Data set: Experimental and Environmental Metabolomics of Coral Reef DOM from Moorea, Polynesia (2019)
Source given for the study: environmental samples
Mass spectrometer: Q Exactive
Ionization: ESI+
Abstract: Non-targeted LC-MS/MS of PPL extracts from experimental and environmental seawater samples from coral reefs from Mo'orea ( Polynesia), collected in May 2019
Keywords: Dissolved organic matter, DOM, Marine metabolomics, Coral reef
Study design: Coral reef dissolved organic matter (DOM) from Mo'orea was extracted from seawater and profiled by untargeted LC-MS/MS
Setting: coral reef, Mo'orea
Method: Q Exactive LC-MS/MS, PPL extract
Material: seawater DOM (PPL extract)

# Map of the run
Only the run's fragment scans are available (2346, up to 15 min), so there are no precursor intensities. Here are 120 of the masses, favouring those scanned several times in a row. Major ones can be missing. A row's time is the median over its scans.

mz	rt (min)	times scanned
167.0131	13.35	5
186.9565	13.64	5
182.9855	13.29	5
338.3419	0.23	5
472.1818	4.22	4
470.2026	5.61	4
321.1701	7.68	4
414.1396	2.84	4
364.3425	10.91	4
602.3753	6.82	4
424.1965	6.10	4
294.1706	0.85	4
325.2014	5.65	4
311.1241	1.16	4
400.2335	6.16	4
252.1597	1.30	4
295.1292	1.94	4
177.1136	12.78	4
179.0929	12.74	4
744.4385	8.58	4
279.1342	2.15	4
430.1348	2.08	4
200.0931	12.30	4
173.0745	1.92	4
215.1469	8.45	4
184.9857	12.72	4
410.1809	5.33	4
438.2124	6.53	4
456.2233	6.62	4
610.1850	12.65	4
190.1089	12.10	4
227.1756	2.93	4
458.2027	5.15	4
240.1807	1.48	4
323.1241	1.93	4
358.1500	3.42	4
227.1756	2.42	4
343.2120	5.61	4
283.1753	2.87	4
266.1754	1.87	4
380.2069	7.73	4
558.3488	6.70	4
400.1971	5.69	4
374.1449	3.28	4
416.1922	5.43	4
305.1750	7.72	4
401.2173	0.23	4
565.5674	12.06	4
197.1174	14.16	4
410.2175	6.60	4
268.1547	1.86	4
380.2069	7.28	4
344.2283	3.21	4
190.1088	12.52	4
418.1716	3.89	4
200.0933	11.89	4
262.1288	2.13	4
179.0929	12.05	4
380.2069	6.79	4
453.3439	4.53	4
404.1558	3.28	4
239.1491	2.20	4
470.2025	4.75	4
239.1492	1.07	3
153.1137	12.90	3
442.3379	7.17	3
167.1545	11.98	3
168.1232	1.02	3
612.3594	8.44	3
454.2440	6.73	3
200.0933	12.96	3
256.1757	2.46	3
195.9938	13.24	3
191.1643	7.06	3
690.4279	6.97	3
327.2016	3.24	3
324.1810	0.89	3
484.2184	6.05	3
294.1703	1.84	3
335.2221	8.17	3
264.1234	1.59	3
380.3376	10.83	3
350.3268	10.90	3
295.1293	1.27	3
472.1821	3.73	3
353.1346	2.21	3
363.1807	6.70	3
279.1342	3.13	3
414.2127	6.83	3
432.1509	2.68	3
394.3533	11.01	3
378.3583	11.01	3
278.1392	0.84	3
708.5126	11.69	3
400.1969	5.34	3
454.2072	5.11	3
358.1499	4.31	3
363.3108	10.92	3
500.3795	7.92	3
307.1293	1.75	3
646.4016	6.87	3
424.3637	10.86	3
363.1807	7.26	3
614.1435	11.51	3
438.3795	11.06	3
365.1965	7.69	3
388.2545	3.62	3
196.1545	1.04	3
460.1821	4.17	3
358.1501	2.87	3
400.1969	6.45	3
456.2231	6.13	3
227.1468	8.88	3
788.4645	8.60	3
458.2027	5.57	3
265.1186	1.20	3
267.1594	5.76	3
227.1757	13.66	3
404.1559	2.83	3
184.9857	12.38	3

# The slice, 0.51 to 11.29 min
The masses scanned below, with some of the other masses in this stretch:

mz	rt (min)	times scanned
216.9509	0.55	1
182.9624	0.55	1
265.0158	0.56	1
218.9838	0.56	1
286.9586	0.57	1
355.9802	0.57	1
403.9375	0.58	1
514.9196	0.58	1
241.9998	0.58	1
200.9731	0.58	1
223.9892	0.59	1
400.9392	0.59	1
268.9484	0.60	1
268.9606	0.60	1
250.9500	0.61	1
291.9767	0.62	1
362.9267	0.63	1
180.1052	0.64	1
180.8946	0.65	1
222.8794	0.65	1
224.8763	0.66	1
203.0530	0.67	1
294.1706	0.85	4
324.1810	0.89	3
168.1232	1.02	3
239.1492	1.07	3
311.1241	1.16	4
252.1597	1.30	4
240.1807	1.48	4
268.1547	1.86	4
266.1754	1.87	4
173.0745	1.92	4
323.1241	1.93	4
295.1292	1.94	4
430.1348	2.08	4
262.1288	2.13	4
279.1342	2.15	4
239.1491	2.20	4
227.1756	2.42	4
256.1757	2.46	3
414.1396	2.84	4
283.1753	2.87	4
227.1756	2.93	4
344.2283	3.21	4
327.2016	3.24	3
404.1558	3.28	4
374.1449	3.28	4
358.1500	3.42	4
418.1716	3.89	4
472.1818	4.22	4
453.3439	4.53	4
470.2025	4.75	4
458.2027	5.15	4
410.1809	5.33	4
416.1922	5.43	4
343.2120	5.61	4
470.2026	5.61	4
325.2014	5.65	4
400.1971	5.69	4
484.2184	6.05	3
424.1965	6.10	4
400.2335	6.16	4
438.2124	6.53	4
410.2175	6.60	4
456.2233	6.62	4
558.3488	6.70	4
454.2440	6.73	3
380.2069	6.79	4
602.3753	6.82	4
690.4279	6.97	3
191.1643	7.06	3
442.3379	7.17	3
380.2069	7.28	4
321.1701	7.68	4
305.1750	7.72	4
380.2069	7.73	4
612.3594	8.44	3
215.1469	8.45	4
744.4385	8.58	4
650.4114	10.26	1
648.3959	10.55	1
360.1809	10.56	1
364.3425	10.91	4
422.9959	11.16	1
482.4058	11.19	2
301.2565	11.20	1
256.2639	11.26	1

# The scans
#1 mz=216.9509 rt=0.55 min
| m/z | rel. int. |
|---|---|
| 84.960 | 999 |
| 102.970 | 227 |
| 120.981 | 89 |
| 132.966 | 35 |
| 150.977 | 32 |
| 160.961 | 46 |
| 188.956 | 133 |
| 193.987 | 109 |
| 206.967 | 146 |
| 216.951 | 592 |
Reads as inorganic or metal-containing ion. Estimated probability 0.80.

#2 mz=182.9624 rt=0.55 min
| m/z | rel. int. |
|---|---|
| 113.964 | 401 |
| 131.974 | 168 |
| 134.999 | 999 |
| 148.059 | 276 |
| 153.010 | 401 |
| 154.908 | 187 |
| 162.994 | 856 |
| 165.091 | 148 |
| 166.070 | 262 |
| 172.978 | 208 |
Reads as inorganic or metal-containing ion. This scan alone may not settle the call. Estimated probability 0.78.

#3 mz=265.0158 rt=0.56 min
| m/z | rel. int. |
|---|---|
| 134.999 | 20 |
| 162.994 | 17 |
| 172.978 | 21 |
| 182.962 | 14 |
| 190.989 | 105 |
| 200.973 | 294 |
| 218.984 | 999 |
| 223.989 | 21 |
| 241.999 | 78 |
Reads as metal adduct ion. Estimated probability 0.66.

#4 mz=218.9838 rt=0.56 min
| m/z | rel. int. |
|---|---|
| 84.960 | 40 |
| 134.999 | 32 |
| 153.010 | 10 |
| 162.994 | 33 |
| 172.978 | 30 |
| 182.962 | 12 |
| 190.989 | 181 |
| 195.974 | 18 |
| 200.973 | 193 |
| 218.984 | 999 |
Reads as inorganic or metal-containing ion. This scan alone may not settle the call. Estimated probability 0.78.

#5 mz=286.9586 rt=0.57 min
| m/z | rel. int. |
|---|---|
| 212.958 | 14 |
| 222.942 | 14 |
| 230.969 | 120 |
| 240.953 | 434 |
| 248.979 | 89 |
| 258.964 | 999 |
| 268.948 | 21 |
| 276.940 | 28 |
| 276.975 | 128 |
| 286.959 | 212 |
Reads as inorganic or metal-containing ion. Estimated probability 0.80.

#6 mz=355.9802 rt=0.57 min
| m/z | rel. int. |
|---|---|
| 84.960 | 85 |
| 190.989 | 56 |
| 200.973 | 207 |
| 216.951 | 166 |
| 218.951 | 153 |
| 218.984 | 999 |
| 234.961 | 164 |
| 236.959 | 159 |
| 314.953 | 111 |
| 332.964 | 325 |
Reads as inorganic or metal-containing ion. Estimated probability 0.80.

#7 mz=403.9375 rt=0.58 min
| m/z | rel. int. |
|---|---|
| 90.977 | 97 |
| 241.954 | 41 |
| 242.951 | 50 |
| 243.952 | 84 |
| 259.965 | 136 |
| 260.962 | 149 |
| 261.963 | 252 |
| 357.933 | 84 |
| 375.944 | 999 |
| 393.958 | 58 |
Reads as inorganic or metal-containing ion. Estimated probability 0.80.

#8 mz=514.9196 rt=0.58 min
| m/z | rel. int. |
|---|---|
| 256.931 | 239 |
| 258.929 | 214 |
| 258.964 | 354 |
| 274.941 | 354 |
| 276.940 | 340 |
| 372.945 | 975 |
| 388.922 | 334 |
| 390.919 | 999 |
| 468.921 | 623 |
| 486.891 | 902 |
Reads as inorganic or metal-containing ion. Estimated probability 0.80.

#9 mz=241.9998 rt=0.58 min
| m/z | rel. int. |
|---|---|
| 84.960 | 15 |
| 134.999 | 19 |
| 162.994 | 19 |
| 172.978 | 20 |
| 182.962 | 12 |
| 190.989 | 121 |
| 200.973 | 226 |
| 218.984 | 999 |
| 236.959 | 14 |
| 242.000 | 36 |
Reads as inorganic or metal-containing ion. Estimated probability 0.80.

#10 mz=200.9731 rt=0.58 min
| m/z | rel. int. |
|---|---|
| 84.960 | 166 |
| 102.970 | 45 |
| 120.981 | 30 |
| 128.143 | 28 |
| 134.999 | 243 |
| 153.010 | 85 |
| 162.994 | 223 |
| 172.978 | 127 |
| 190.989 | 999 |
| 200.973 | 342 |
Reads as calcium adduct ion (CaC8H3NO3+). Estimated probability 0.93.

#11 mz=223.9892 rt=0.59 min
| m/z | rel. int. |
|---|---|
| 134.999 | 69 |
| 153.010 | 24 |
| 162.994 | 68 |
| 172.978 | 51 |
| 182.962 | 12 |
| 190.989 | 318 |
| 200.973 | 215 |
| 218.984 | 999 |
Reads as metal adduct ion. Estimated probability 0.58.

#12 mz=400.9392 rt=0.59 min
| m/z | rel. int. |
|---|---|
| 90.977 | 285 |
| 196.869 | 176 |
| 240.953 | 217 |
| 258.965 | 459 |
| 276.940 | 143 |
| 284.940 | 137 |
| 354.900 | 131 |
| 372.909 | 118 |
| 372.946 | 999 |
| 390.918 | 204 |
Reads as inorganic or metal-containing ion. Estimated probability 0.80.

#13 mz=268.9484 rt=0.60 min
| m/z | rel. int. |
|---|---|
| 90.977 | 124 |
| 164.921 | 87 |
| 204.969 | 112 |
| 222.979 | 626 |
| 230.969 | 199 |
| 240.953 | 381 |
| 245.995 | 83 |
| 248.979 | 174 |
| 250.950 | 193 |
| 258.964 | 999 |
Reads as inorganic or metal-containing ion. Estimated probability 0.80.

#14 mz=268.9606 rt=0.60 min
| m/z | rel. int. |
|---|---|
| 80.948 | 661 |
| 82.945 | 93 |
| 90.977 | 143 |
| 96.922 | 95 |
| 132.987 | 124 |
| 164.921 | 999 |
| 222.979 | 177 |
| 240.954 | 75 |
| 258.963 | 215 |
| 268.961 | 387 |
Reads as inorganic or metal-containing ion. Estimated probability 0.80.

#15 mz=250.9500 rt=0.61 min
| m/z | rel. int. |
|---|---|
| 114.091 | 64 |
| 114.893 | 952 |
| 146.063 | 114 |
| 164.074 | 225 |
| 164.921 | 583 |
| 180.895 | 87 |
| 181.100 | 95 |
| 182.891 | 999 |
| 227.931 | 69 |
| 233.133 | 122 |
Reads as inorganic or metal-containing ion. This scan alone may not settle the call. Estimated probability 0.78.

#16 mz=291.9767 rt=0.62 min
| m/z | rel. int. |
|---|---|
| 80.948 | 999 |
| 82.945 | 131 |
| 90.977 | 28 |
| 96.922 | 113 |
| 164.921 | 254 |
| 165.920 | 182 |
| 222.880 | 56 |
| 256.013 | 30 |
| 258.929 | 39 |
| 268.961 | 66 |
Reads as inorganic or metal-containing ion. Estimated probability 0.80.

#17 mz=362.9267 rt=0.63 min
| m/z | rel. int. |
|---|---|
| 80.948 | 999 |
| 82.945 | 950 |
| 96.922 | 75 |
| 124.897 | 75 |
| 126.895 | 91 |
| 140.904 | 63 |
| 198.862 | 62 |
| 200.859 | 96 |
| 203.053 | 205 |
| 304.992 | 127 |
Reads as salt cluster ion. Estimated probability 0.80.

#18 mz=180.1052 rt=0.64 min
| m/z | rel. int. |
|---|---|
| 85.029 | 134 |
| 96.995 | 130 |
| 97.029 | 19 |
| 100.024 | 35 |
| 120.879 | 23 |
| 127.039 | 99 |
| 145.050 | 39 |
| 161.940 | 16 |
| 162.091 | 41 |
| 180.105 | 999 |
Unknown.

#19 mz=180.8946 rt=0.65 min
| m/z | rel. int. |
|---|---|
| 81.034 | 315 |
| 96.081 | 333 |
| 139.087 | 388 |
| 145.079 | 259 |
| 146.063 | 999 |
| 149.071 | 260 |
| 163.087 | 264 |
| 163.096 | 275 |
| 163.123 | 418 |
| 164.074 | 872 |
Not annotated.

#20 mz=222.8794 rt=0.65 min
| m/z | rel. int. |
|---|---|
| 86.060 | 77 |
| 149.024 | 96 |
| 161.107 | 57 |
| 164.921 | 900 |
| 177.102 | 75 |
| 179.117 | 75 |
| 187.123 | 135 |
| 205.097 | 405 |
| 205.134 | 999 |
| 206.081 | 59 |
No annotation.

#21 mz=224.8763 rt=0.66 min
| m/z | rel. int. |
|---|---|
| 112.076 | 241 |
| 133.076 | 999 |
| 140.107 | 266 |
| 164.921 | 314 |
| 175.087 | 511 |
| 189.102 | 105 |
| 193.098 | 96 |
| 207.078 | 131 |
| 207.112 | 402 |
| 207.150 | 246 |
Unassigned.

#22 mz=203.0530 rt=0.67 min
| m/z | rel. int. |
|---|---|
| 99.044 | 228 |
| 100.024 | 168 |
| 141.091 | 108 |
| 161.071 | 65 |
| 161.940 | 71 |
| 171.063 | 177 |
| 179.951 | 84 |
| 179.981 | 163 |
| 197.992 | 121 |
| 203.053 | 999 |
No annotation.

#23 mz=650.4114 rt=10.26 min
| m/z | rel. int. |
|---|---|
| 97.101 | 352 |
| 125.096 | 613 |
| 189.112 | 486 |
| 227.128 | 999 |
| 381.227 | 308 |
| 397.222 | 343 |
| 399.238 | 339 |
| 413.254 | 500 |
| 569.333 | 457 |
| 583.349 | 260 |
Ion C32H60NO12+, likely [M+NH4]+ of C32H56O12; structure open. Estimated probability 0.99. Class: Glycerolipids.
Annotated peaks: 97.101 C7H13+; 125.096 C8H13O+; 189.112 C9H17O4+; 227.128 C12H19O4+; 399.238 C21H35O7+; 413.254 C22H37O7+; 569.333 C30H49O10+; 583.349 C31H51O10+

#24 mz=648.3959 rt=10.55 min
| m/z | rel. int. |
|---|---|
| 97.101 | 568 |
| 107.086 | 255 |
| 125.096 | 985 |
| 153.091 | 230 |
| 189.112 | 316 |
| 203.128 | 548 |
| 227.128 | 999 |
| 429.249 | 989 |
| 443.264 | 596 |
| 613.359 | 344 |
Ion C32H58NO12+, likely [M+NH4]+ of C32H54O12; structure open. Estimated probability 0.98.
Annotated peaks: 97.101 C7H13+; 107.086 C8H11+; 125.096 C8H13O+; 153.091 C9H13O2+; 189.112 C9H17O4+; 203.128 C10H19O4+; 227.128 C12H19O4+; 429.249 C22H37O8+; 443.264 C23H39O8+; 613.359 C32H53O11+ loss of H2O + NH3

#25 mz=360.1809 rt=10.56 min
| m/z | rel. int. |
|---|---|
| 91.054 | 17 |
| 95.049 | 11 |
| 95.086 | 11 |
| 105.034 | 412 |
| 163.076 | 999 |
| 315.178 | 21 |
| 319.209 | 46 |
Ion formula C20H26NO5+; adduct and structure open. Estimated probability 0.92. Class: Benzene and substituted derivatives.
Annotated peaks: 105.034 C7H5O+; 163.076 C10H11O2+

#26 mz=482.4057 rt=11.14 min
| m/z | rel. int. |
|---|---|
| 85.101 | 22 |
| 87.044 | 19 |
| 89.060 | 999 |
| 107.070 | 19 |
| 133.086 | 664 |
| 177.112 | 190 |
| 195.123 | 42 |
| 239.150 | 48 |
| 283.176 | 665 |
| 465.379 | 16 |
Ion C25H56NO7+, likely [M+NH4]+ of C25H52O7; structure open. Estimated probability 0.89. Class: Organooxygen compounds.
Structure candidates for C25H52O7 [M+NH4]+, most likely first: 0.27 CCCCCCCCCCCCCOCCOCCOCCOCCOCCOCCO; 0.08 CCCCCCCCCCCC(C)OCCOCCOCCOCCOCCOCCO (in silico); 0.65 none of these
Annotated peaks: 195.123 C8H19O5+; 239.150 C10H23O6+; 283.176 C12H27O7+

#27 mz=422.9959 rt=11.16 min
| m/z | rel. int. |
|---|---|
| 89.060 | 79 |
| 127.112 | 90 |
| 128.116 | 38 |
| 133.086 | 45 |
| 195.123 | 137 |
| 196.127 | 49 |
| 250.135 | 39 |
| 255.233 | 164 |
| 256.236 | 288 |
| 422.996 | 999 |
Fragments with one fitting formula: 133.086 C6H13O3+, 127.112 C8H15O+, 89.060 C4H9O2+.

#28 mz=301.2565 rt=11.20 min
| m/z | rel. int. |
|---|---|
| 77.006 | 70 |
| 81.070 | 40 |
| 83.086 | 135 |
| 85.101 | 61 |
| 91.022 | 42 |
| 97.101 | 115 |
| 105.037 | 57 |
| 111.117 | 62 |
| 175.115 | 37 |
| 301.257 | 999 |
Ion C18H37OS+, likely [M+H]+ of C18H36OS; structure open. Estimated probability 0.76.
Annotated peaks: 77.006 C2H5OS+; 81.070 C6H9+; 83.086 C6H11+; 85.101 C6H13+; 91.022 C3H7OS+; 97.101 C7H13+; 105.037 C4H9OS+; 111.117 C8H15+; 175.115 C9H19OS+; 301.257 C18H37OS+ precursor

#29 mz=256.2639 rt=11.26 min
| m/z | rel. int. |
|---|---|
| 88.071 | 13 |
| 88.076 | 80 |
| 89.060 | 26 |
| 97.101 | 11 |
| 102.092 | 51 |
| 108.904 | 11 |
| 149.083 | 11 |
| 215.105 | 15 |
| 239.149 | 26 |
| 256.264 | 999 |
Ion C16H34NO+, likely [M+H]+ of C16H33NO; structure open. Estimated probability 0.93.
Structure candidates for C16H33NO [M+H]+, most likely first: 0.14 Palmitamide, CCCCCCCCCCCCCCCC(N)=O; 0.04 N-(12-methyltridecyl)acetamide, CC(=O)NCCCCCCCCCCCC(C)C; 0.03 N-(9-methyldecyl)pentanamide, CCCCC(=O)NCCCCCCCCC(C)C; 0.79 none of these
Annotated peaks: 88.076 C4H10NO+; 97.101 C7H13+; 102.092 C5H12NO+; 256.264 C16H34NO+ precursor

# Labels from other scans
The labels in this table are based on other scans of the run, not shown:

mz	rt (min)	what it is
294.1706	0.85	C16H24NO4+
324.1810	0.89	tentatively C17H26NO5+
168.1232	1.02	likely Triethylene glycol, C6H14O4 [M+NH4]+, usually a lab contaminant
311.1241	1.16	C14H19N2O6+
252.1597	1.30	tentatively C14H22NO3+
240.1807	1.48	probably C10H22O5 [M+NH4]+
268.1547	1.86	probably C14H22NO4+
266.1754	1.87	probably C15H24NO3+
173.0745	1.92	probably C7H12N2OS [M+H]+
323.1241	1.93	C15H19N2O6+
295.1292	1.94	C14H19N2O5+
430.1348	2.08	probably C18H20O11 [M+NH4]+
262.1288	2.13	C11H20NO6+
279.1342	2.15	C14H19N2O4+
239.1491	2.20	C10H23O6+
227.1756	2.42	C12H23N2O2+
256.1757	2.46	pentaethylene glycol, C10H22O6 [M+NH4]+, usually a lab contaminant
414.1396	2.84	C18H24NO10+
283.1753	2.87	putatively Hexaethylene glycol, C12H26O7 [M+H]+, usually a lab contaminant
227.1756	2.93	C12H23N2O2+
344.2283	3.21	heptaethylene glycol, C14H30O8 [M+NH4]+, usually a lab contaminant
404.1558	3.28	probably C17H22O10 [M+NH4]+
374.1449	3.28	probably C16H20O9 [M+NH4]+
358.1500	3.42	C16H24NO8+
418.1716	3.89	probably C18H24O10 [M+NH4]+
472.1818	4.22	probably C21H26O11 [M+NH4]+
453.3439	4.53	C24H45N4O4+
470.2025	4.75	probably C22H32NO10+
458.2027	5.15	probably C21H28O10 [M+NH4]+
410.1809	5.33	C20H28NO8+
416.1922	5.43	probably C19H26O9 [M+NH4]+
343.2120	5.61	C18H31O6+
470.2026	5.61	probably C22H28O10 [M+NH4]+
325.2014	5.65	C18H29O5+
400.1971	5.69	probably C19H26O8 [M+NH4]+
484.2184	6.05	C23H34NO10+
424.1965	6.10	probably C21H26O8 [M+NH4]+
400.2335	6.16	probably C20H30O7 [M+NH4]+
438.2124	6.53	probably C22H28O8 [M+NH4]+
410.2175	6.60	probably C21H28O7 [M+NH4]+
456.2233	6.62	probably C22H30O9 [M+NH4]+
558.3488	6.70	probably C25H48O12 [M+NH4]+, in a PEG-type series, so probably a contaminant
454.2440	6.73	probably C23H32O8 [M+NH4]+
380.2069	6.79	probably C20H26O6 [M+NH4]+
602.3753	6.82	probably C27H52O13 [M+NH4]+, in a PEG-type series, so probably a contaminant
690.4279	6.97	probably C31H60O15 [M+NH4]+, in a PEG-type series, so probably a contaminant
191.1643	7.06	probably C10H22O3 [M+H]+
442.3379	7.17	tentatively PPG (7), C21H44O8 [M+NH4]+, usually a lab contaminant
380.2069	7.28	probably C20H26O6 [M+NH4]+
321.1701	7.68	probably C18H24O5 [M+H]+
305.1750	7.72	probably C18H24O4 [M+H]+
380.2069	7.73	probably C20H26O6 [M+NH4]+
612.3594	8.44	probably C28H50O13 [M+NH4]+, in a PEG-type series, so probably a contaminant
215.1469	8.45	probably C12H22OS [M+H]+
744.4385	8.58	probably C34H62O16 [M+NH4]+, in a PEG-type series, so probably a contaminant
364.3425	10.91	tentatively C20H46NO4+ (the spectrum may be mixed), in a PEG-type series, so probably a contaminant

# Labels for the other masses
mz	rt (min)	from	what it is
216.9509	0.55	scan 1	probably an inorganic or metal-containing ion
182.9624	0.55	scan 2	probably an inorganic or metal-containing ion
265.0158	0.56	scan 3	probably a metal adduct ion
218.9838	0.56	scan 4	probably an inorganic or metal-containing ion
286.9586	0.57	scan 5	probably an inorganic or metal-containing ion
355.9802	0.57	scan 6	probably an inorganic or metal-containing ion
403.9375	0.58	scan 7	probably an inorganic or metal-containing ion
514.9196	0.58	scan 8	probably an inorganic or metal-containing ion
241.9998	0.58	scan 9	probably an inorganic or metal-containing ion
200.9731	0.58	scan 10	probably a calcium adduct ion
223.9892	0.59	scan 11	probably a metal adduct ion
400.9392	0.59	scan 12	probably an inorganic or metal-containing ion
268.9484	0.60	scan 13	probably an inorganic or metal-containing ion
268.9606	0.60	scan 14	probably an inorganic or metal-containing ion
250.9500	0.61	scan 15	probably an inorganic or metal-containing ion
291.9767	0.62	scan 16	probably an inorganic or metal-containing ion
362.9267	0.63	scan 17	probably a salt cluster ion
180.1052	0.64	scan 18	no label
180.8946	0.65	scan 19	no label
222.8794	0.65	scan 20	no label
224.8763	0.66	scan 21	no label
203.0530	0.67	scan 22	no label
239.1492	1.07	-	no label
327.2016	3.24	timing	probably [M+H]+ of the molecule that gives 344.2283 (heptaethylene glycol), usually a lab contaminant
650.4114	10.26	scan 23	probably C32H56O12 [M+NH4]+
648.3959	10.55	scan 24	probably C32H54O12 [M+NH4]+
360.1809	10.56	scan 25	C20H26NO5+
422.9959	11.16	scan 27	no label
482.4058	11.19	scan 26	probably C25H52O7 [M+NH4]+, in a PEG-type series, so probably a contaminant
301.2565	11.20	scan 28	probably C18H36OS [M+H]+
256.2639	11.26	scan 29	probably C16H33NO [M+H]+

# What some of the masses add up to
- At 3.21 min, 2 masses probably come from one molecule, heptaethylene glycol (C14H30O8), usually a lab contaminant: 344.2283 [M+NH4]+ and 327.2016 [M+H]+.